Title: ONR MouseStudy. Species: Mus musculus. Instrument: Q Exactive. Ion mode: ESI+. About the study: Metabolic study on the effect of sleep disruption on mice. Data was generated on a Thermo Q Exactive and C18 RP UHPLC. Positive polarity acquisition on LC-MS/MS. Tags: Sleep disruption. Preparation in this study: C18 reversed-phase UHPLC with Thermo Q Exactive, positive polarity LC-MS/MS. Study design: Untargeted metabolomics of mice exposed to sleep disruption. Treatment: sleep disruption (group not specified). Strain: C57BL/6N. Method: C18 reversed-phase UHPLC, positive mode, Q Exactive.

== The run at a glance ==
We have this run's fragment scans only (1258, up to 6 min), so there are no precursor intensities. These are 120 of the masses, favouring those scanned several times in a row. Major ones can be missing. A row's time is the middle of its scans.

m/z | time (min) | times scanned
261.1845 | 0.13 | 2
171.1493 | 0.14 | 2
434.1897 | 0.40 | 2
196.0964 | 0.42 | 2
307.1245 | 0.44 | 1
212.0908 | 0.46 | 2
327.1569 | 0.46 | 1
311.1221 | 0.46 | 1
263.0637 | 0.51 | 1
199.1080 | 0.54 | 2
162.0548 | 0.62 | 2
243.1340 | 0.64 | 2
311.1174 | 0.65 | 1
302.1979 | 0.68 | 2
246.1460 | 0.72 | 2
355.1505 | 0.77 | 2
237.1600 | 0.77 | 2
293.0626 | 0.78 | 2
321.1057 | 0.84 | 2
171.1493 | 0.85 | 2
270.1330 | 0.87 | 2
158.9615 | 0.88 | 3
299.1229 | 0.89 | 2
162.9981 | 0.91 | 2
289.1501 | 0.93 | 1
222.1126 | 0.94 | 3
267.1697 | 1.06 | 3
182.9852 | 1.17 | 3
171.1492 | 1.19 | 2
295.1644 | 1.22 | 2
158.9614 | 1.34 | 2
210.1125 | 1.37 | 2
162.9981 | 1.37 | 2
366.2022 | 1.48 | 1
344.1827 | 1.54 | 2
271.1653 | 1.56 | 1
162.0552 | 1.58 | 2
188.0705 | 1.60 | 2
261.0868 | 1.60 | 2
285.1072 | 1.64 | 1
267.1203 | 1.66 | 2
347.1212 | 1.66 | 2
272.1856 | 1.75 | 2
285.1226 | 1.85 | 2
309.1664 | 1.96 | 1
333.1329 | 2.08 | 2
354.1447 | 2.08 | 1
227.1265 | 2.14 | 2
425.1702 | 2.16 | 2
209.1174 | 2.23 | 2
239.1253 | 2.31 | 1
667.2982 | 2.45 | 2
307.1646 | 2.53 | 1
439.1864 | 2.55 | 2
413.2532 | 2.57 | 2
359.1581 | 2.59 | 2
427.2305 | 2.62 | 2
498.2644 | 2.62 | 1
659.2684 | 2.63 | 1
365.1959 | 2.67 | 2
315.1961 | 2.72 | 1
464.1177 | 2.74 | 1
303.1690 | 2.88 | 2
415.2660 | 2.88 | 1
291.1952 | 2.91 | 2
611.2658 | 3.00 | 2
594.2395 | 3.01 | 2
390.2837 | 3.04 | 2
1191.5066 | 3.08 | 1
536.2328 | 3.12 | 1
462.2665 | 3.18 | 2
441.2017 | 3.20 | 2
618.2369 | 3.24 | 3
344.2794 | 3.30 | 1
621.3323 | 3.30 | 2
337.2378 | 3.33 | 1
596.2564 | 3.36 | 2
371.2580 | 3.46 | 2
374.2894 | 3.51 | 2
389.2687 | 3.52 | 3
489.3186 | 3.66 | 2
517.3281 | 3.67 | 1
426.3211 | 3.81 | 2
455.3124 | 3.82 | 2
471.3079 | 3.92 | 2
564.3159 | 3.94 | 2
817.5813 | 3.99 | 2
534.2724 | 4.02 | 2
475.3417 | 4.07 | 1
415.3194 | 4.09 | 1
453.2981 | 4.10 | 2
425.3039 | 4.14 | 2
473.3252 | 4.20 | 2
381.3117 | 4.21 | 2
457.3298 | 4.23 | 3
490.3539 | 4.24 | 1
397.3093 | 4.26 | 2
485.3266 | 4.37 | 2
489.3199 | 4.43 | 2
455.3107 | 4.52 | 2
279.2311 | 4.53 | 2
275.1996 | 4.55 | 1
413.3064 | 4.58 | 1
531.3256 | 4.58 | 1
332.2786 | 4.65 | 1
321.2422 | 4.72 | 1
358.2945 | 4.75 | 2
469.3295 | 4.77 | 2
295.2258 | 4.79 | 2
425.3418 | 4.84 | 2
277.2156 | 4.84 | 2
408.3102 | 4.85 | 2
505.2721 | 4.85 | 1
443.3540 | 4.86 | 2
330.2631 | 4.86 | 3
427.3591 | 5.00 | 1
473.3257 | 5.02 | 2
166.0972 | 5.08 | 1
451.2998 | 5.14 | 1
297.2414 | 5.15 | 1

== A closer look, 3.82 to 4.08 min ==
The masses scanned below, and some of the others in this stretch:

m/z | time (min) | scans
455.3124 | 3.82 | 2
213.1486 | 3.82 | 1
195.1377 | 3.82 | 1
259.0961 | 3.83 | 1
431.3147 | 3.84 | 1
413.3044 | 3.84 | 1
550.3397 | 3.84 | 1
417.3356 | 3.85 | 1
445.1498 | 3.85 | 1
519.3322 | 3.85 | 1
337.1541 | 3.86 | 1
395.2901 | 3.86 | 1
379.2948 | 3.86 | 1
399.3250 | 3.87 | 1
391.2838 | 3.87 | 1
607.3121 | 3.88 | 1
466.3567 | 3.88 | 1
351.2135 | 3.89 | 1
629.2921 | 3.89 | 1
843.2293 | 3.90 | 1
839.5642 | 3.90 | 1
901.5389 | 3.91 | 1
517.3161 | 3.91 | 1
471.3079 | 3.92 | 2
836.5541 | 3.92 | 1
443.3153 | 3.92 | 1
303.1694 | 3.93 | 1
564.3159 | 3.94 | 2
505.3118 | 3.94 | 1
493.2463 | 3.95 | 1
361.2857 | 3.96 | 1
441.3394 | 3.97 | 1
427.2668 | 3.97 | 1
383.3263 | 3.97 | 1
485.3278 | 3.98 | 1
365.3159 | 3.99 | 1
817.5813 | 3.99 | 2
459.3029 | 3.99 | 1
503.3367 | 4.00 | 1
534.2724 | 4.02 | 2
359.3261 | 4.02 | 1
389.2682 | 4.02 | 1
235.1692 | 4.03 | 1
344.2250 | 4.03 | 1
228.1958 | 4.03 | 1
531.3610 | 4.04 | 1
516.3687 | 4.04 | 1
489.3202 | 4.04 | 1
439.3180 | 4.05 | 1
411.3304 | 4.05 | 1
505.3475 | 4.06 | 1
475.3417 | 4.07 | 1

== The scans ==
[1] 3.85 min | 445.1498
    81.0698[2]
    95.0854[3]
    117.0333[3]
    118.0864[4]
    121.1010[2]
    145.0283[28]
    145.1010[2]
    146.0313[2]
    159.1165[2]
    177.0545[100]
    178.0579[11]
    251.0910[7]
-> [M+H]+ of C23H24O9; best candidate, uncertain: Diferuloyl glycerol, COc1cc(C=CC(=O)OCC(O)COC(=O)C=Cc2ccc(O)c(OC)c2)ccc1O. Confidence 0.60. Class: Cinnamic acids and derivatives.
Fragment ions:
- m/z 251.0910 C13H15O5+
- m/z 177.0545 C10H9O3+
- m/z 145.0283 C9H5O2+
Possible structures for C23H24O9 [M+H]+ (probability):
- Diferuloyl glycerol, COc1cc(C=CC(=O)OCC(O)COC(=O)C=Cc2ccc(O)c(OC)c2)ccc1O (60%)
- 1,2-diferuloyl-glycerol, COc1cc(C=CC(=O)OCC(CO)OC(=O)C=Cc2ccc(O)c(OC)c2)ccc1O (26%)
- other (14%)

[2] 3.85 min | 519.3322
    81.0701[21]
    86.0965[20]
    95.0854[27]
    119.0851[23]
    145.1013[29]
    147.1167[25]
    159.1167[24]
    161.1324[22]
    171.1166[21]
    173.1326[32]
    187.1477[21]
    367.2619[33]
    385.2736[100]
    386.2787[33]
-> Small ions: 173.1326 C13H17+, 171.1166 C13H15+, 161.1324 C12H17+, 159.1167 C12H15+, 147.1167 C11H15+, 145.1013 C11H13+, 119.0851 C9H11+, 95.0854 C7H11+, 86.0965 C5H12N+, 81.0701 C6H9+. Possible markers: 86.0965 (leucine or isoleucine immonium). No confident formula. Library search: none.

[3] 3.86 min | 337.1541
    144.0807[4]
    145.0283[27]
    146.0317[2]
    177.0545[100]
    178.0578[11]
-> [M+H]+ of C20H20N2O3, probably COc1cc(C=CC(=O)NCCc2c[nH]c3ccccc23)ccc1O. Confidence 0.76.
Fragment ions:
- m/z 177.0545 C10H9O3+ feruloyl acylium
- m/z 145.0283 C9H5O2+
- m/z 144.0807 C10H10N+ (*CCc1c[nH]c2ccccc12)
Possible structures for C20H20N2O3 [M+H]+ (probability):
- COc1cc(C=CC(=O)NCCc2c[nH]c3ccccc23)ccc1O (76%)
- other (24%)

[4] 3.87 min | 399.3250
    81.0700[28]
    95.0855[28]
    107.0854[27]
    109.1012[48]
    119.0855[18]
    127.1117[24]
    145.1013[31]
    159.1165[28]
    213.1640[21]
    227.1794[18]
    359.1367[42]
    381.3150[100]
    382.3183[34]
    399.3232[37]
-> Mass differences fit H2O to 381.3150. Small ions: 159.1165 C12H15+, 145.1013 C11H13+, 119.0855 C9H11+, 109.1012 C8H13+, 107.0854 C8H11+, 95.0855 C7H11+, 81.0700 C6H9+. No confident formula. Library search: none.

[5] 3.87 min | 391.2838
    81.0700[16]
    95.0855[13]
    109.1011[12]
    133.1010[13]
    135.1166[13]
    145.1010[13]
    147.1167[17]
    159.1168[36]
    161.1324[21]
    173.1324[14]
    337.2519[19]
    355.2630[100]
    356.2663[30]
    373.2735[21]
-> C24H39O4+; most likely C24H40O5 as [M+H-H2O]+. No structure assigned. Confidence 0.95.
Fragment ions:
- m/z 373.2735 C24H37O3+
- m/z 355.2630 C24H35O2+
- m/z 337.2519 C24H33O+
- m/z 173.1324 C13H17+
- m/z 161.1324 C12H17+
- m/z 159.1168 C12H15+
- m/z 147.1167 C11H15+
- m/z 145.1010 C11H13+
- m/z 135.1166 C10H15+
- m/z 133.1010 C10H13+
- m/z 109.1011 C8H13+
- m/z 95.0855 C7H11+
- m/z 81.0700 C6H9+
Possible structures (probability):
- 3alpha,12alpha-Dihydroxy-5beta-chol-8-en-24-oic Acid, CC(CCC(=O)O)C1CCC2C3=C(CC(O)C21C)C1(C)CCC(O)CC1CC3 as [M+H]+ (16%)
- cholic acid, CC(CCC(=O)O)C1CCC2C3C(O)CC4CC(O)CCC4(C)C3CC(O)C12C as [M+H-H2O]+ (10%)
- avicholic acid, CC(CCC(=O)O)C1C(O)CC2C3C(O)CC4CC(O)CCC4(C)C3CCC21C as [M+H-H2O]+ (3%)
- other (71%)

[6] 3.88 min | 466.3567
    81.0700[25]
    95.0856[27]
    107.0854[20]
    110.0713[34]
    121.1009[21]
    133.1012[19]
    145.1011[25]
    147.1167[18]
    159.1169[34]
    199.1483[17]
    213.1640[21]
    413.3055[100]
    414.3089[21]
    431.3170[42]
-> Small ions: 159.1169 C12H15+, 147.1167 C11H15+, 145.1011 C11H13+, 133.1012 C10H13+, 107.0854 C8H11+, 95.0856 C7H11+, 81.0700 C6H9+. No confident formula. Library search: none.

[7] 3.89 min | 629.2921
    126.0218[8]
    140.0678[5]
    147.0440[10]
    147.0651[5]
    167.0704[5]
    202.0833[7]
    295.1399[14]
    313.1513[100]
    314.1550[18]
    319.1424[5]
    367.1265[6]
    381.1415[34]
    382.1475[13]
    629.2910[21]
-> C33H42N4NaO7+; most likely C33H42N4O7 as [M+Na]+. No structure assigned. Confidence 0.81. Class: Tetrapyrroles and derivatives.
Fragment ions:
- m/z 629.2910 C33H42N4NaO7+ (precursor)
- m/z 167.0704 C9H11O3+
- m/z 147.0440 C9H7O2+
- m/z 140.0678 C5H11NNaO2+

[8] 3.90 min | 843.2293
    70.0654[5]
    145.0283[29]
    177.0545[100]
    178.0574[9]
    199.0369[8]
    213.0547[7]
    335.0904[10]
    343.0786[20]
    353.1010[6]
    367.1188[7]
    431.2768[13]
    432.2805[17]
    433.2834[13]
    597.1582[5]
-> Tentatively Smiglaside C (Not validated), COc1cc(C=CC(=O)OCC2OC(CO)(OC3OC(COC(C)=O)C(OC(C)=O)C(O)C3OC(C)=O)C(OC(=O)C=Cc3ccc(O)c(OC)c3)C2O)ccc1O or a related isomer (C38H44O20, [M+Na]+). Another ion of the same compound would help confirm this. Confidence 0.70.
Fragment ions:
- m/z 343.0786 C16H16NaO7+
- m/z 213.0547 C13H9O3+
- m/z 199.0369 C10H8NaO3+
- m/z 177.0545 C10H9O3+
- m/z 145.0283 C9H5O2+

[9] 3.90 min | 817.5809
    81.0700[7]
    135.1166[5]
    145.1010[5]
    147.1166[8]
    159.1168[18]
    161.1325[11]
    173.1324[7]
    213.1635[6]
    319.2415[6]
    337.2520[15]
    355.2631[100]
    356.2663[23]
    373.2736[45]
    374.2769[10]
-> Composition C48H81O10+; not identified further. Confidence 1.00. Class: Steroids and steroid derivatives.
Fragment ions:
- m/z 373.2736 C24H37O3+
- m/z 355.2631 C24H35O2+
- m/z 337.2520 C24H33O+
- m/z 319.2415 C24H31+
- m/z 213.1635 C16H21+
- m/z 173.1324 C13H17+
- m/z 161.1325 C12H17+
- m/z 159.1168 C12H15+
- m/z 147.1166 C11H15+
- m/z 145.1010 C11H13+
- m/z 135.1166 C10H15+
- m/z 81.0700 C6H9+

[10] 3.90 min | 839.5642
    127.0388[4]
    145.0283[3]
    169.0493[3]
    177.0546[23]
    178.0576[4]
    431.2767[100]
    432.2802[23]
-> Composition C48H80NaO10+; not identified further. This scan alone may not settle the call. Confidence 0.90.
Fragment ions:
- m/z 177.0546 C10H9O3+

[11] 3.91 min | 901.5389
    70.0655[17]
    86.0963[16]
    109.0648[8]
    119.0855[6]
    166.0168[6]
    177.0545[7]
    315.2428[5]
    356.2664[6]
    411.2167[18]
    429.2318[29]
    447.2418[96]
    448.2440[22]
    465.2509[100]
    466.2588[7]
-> Small ions: 119.0855 C9H11+, 86.0963 C5H12N+, 70.0655 C4H8N+. Possible markers: 86.0963 (leucine or isoleucine immonium), 70.0655 (proline immonium). No confident formula. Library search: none.

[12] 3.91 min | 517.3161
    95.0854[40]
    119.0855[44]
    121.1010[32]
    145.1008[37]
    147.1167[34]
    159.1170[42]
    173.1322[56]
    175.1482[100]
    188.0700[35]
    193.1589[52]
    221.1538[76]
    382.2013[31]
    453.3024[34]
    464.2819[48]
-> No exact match. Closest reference: ilexgeninA, CC1CCC2(C(=O)O)CCC3(C)C(=CCC4C5(C)CCC(O)C(C)(C(=O)O)C5CCC43C)C2C1(C)O ([M+H]+ 503.3367), shifted by +13.9793 (+O -H2). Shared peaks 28, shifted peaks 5. Formula C30H44O7, [M+H]+. The formula is firmer than the structure.
Fragment ions:
- m/z 453.3024 C29H41O4+
- m/z 221.1538 C14H21O2+
- m/z 193.1589 C13H21O+
- m/z 175.1482 C13H19+
- m/z 173.1322 C13H17+
- m/z 159.1170 C12H15+
- m/z 147.1167 C11H15+
- m/z 145.1008 C11H13+
- m/z 119.0855 C9H11+
- m/z 95.0854 C7H11+

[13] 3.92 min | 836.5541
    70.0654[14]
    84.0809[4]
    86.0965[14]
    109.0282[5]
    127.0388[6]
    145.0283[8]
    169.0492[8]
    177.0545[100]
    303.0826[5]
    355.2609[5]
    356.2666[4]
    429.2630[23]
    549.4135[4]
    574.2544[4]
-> Small ions: 86.0965 C5H12N+, 70.0654 C4H8N+. No confident formula. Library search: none.

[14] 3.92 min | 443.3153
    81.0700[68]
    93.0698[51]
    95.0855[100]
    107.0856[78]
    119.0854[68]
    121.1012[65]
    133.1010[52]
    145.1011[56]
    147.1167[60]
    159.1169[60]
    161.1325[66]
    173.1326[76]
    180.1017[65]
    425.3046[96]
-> Composition C28H43O4+; not identified further. Confidence 1.00.
Fragment ions:
- m/z 425.3046 C28H41O3+
- m/z 173.1326 C13H17+
- m/z 161.1325 C12H17+
- m/z 159.1169 C12H15+
- m/z 147.1167 C11H15+
- m/z 145.1011 C11H13+
- m/z 133.1010 C10H13+
- m/z 119.0854 C9H11+
- m/z 107.0856 C8H11+
- m/z 95.0855 C7H11+
- m/z 93.0698 C7H9+
- m/z 81.0700 C6H9+

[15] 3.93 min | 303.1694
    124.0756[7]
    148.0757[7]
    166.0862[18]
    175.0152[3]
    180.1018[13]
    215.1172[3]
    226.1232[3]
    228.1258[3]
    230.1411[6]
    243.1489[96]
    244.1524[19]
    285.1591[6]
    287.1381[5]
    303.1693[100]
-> Composition C17H23N2O3+; not identified further. Confidence 0.99.
Fragment ions:
- m/z 303.1693 C17H23N2O3+ (precursor)
- m/z 287.1381 C16H19N2O3+
- m/z 285.1591 C17H21N2O2+
- m/z 243.1489 C15H19N2O+
- m/z 180.1018 C10H14NO2+
- m/z 166.0862 C9H12NO2+
- m/z 148.0757 C9H10NO+
- m/z 124.0756 C7H10NO+

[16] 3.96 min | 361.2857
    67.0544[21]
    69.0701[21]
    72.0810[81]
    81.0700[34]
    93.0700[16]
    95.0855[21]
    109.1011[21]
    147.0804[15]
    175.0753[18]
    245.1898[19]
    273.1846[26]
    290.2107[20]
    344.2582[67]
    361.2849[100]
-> Composition C22H37N2O2+; not identified further. Confidence 0.99.
Fragment ions:
- m/z 361.2849 C22H37N2O2+ (precursor)
- m/z 344.2582 C22H34NO2+
- m/z 290.2107 C18H28NO2+
- m/z 273.1846 C18H25O2+
- m/z 245.1898 C17H25O+
- m/z 175.0753 C11H11O2+
- m/z 147.0804 C10H11O+
- m/z 109.1011 C8H13+
- m/z 95.0855 C7H11+
- m/z 93.0700 C7H9+
- m/z 81.0700 C6H9+
- m/z 72.0810 C4H10N+
- m/z 69.0701 C5H9+
- m/z 67.0544 C5H7+

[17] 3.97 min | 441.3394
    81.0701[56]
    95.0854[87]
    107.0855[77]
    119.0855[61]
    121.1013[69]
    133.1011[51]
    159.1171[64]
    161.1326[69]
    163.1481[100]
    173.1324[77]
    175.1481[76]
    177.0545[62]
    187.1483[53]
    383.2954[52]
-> Ranked ion formulas (unconfirmed): C26H49O3S+ 0.68. Under C26H49O3S+: fragments: 383.2954 C23H43O2S+, 187.1483 C14H19+, 175.1481 C13H19+, 173.1324 C13H17+, 163.1481 C12H19+, 161.1326 C12H17+, 159.1171 C12H15+, 133.1011 C10H13+, 119.0855 C9H11+, 107.0855 C8H11+, 95.0854 C7H11+, 81.0701 C6H9+. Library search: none.

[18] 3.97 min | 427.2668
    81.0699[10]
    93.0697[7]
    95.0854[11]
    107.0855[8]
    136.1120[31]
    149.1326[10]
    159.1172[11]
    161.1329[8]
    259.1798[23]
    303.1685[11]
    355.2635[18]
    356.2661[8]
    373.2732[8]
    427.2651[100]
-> Small ions: 161.1329 C12H17+, 159.1172 C12H15+, 149.1326 C11H17+, 136.1120 C9H14N+, 107.0855 C8H11+, 95.0854 C7H11+, 93.0697 C7H9+, 81.0699 C6H9+. No confident formula. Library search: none.

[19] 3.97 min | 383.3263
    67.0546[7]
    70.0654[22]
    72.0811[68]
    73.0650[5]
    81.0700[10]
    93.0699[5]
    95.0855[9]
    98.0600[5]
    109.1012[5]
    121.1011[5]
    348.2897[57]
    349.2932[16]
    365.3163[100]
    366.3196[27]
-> C22H43N2O3+; most likely C22H42N2O3 as [M+H]+. No structure assigned. Confidence 0.97.
Fragment ions:
- m/z 365.3163 C22H41N2O2+
- m/z 348.2897 C22H38NO2+
- m/z 109.1012 C8H13+
- m/z 98.0600 C5H8NO+
- m/z 95.0855 C7H11+
- m/z 93.0699 C7H9+
- m/z 81.0700 C6H9+
- m/z 73.0650 C4H9O+
- m/z 72.0811 C4H10N+
- m/z 70.0654 C4H8N+
- m/z 67.0546 C5H7+

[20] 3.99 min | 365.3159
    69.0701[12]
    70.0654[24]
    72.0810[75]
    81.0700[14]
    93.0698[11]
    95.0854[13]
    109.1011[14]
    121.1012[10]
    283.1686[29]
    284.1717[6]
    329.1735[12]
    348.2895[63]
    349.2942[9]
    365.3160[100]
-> Elutes with scan 19, and together they fit one molecule, C22H42N2O3, as [M+H]+ there and [M+H-H2O]+ here. Without that clue: A weak lead: FA 18:3;O amide of putrescine, C22H40N2O2, [M+H]+. Confidence 0.82.
Fragment ions:
- m/z 365.3160 C22H41N2O2+ (precursor)
- m/z 348.2895 C22H38NO2+
- m/z 109.1011 C8H13+
- m/z 95.0854 C7H11+
- m/z 93.0698 C7H9+
- m/z 81.0700 C6H9+
- m/z 72.0810 C4H10N+
- m/z 70.0654 C4H8N+
- m/z 69.0701 C5H9+

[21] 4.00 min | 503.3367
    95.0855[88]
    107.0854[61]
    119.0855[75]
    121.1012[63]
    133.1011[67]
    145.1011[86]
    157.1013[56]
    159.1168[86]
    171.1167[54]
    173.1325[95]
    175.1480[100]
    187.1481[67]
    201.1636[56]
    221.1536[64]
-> Level 3: C30H46O6 | [M+H]+ | ilexgeninA or isomer | CC1CCC2(C(=O)O)CCC3(C)C(=CCC4C5(C)CCC(O)C(C)(C(=O)O)C5CCC43C)C2C1(C)O.
Fragment ions:
- m/z 221.1536 C14H21O2+
- m/z 201.1636 C15H21+
- m/z 187.1481 C14H19+
- m/z 175.1480 C13H19+
- m/z 173.1325 C13H17+
- m/z 171.1167 C13H15+
- m/z 159.1168 C12H15+
- m/z 157.1013 C12H13+
- m/z 145.1011 C11H13+
- m/z 133.1011 C10H13+
- m/z 119.0855 C9H11+
- m/z 107.0854 C8H11+
- m/z 95.0855 C7H11+

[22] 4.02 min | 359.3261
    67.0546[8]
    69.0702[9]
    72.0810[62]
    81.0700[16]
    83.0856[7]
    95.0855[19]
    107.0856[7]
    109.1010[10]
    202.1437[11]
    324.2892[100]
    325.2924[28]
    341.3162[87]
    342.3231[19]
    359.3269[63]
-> C20H43N2O3+; most likely C20H42N2O3 as [M+H]+. No structure assigned. Confidence 0.98.
Fragment ions:
- m/z 359.3269 C20H43N2O3+ (precursor)
- m/z 341.3162 C20H41N2O2+
- m/z 324.2892 C20H38NO2+
- m/z 202.1437 C10H20NO3+
- m/z 109.1010 C8H13+
- m/z 107.0856 C8H11+
- m/z 95.0855 C7H11+
- m/z 83.0856 C6H11+
- m/z 81.0700 C6H9+
- m/z 72.0810 C4H10N+
- m/z 69.0702 C5H9+
- m/z 67.0546 C5H7+
Possible structures for C20H42N2O3 [M+H]+ (probability):
- NCCCCNC(=O)CCCCCCCCC(O)CCCCCCO (in silico) (9%)
- NCCCCNC(=O)CCCCCCCC(O)CCCCCCCO (in silico) (7%)
- other (84%)

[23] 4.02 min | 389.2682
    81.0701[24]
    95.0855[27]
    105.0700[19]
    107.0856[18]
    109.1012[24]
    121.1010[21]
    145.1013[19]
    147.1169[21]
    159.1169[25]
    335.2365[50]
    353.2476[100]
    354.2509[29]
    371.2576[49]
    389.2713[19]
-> Composition C24H37O4+; not identified further. Confidence 1.00. Class: Steroids and steroid derivatives.
Fragment ions:
- m/z 389.2713 C24H37O4+ (precursor)
- m/z 371.2576 C24H35O3+
- m/z 353.2476 C24H33O2+
- m/z 335.2365 C24H31O+
- m/z 159.1169 C12H15+
- m/z 147.1169 C11H15+
- m/z 145.1013 C11H13+
- m/z 109.1012 C8H13+
- m/z 107.0856 C8H11+
- m/z 105.0700 C8H9+
- m/z 95.0855 C7H11+
- m/z 81.0701 C6H9+

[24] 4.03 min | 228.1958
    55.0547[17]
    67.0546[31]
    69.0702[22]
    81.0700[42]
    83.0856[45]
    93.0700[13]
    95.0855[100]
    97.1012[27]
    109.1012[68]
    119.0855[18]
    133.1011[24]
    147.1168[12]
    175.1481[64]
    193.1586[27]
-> Composition C13H26NO2+; not identified further. Confidence 1.00.
Fragment ions:
- m/z 193.1586 C13H21O+
- m/z 175.1481 C13H19+
- m/z 147.1168 C11H15+
- m/z 133.1011 C10H13+
- m/z 119.0855 C9H11+
- m/z 109.1012 C8H13+
- m/z 97.1012 C7H13+
- m/z 95.0855 C7H11+
- m/z 93.0700 C7H9+
- m/z 83.0856 C6H11+
- m/z 81.0700 C6H9+
- m/z 69.0702 C5H9+
- m/z 67.0546 C5H7+
- m/z 55.0547 C4H7+

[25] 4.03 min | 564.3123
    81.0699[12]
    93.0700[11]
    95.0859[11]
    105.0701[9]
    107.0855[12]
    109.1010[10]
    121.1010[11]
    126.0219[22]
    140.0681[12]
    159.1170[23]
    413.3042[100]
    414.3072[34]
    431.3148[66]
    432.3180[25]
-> Small ions: 159.1170 C12H15+, 109.1010 C8H13+, 107.0855 C8H11+, 105.0701 C8H9+, 95.0859 C7H11+, 93.0700 C7H9+, 81.0699 C6H9+. No confident formula. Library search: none.

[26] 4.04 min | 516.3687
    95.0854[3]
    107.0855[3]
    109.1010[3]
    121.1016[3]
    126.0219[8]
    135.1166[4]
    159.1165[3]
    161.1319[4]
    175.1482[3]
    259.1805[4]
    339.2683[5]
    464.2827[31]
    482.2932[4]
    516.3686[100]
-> Small ions: 161.1319 C12H17+, 159.1165 C12H15+, 135.1166 C10H15+, 109.1010 C8H13+, 107.0855 C8H11+, 95.0854 C7H11+. No confident formula. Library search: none.

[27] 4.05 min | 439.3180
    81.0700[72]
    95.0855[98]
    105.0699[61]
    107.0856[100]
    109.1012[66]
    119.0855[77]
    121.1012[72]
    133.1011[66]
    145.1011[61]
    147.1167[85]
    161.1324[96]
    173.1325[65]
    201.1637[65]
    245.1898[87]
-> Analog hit: 3-Hydroxy-11-ursen-28,13-olide | CC1CCC23CCC4(C)C5(C)CCC6C(C)(C)C(O)CCC6(C)C5C=CC4(OC2=O)C3C1C | [M+H-H2O]+ | delta +1.9793 | +O -CH2. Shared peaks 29, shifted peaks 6. That gives C29H43O3+. The scaffold is a hypothesis.
Fragment ions:
- m/z 245.1898 C17H25O+
- m/z 201.1637 C15H21+
- m/z 173.1325 C13H17+
- m/z 161.1324 C12H17+
- m/z 147.1167 C11H15+
- m/z 145.1011 C11H13+
- m/z 133.1011 C10H13+
- m/z 119.0855 C9H11+
- m/z 109.1012 C8H13+
- m/z 107.0856 C8H11+
- m/z 105.0699 C8H9+
- m/z 95.0855 C7H11+
- m/z 81.0700 C6H9+

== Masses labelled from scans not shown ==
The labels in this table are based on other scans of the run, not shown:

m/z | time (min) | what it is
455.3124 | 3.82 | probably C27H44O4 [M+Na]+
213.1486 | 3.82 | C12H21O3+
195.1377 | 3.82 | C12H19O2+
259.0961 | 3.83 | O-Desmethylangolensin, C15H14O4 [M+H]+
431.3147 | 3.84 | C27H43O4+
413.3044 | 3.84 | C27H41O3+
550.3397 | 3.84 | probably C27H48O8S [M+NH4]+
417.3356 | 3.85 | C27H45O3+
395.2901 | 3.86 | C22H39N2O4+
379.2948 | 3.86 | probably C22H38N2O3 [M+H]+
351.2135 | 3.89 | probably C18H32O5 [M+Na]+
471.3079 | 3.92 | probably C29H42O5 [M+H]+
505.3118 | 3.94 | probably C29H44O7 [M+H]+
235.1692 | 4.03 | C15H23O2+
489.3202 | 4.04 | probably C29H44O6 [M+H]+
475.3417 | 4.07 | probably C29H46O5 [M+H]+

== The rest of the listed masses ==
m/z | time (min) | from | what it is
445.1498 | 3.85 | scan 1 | tentatively Diferuloyl glycerol, C23H24O9 [M+H]+
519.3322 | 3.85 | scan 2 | unassigned
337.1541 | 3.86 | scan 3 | likely COc1cc(C=CC(=O)NCCc2c[nH]c3ccccc23)ccc1O, C20H20N2O3 [M+H]+
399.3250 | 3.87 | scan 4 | unassigned
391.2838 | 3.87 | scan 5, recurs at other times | probably C24H40O5 [M+H-H2O]+ (perhaps background, or a peak's tail)
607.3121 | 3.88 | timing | probably [M+H]+ of the molecule that gives 629.2921 (C33H42N4O7)
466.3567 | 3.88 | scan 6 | unassigned
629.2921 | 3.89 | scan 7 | probably C33H42N4O7 [M+Na]+
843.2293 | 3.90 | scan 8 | tentatively Smiglaside C (Not validated) or an isomer, C38H44O20 [M+Na]+
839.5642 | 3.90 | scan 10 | probably C48H80NaO10+
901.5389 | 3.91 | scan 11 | unassigned
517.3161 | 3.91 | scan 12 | probably C30H44O7 [M+H]+
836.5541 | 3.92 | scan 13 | unassigned
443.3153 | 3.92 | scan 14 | C28H43O4+
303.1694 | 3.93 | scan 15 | C17H23N2O3+
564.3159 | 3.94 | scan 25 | unassigned
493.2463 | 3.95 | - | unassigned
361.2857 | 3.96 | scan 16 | C22H37N2O2+
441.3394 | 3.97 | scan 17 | unassigned
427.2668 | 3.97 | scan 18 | unassigned
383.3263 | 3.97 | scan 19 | probably C22H42N2O3 [M+H]+
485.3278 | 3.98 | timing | probably [M+H-H2O]+ of the molecule that gives 503.3367 (tentatively ilexgeninA or an isomer)
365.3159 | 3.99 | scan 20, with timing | tentatively FA 18:3;O amide of putrescine, C22H40N2O2 [M+H]+, though it may just be [M+H-H2O]+ of the molecule that gives 383.3263 (C22H42N2O3)
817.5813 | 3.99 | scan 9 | C48H81O10+
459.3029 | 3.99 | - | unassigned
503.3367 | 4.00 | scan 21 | tentatively ilexgeninA or an isomer, C30H46O6 [M+H]+
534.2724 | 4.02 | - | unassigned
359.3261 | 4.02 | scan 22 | probably C20H42N2O3 [M+H]+
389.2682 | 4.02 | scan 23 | C24H37O4+
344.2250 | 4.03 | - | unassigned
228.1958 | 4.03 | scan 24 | C13H26NO2+
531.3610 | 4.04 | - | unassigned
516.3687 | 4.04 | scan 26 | unassigned
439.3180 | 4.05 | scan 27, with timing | probably [M+H-2H2O]+ of the molecule that gives 475.3417 (C29H46O5)
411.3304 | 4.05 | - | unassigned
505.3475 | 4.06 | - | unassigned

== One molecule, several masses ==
- At 3.89 min, 2 masses probably come from one molecule, C33H42N4O7: 629.2921 [M+Na]+ and 607.3121 [M+H]+.
- At 4.00 min, 2 masses probably come from one molecule, tentatively ilexgeninA or an isomer (C30H46O6): 503.3367 [M+H]+ and 485.3278 [M+H-H2O]+.
- At 4.07 min, 2 masses probably come from one molecule, C29H46O5: 475.3417 [M+H]+ and 439.3180 [M+H-2H2O]+.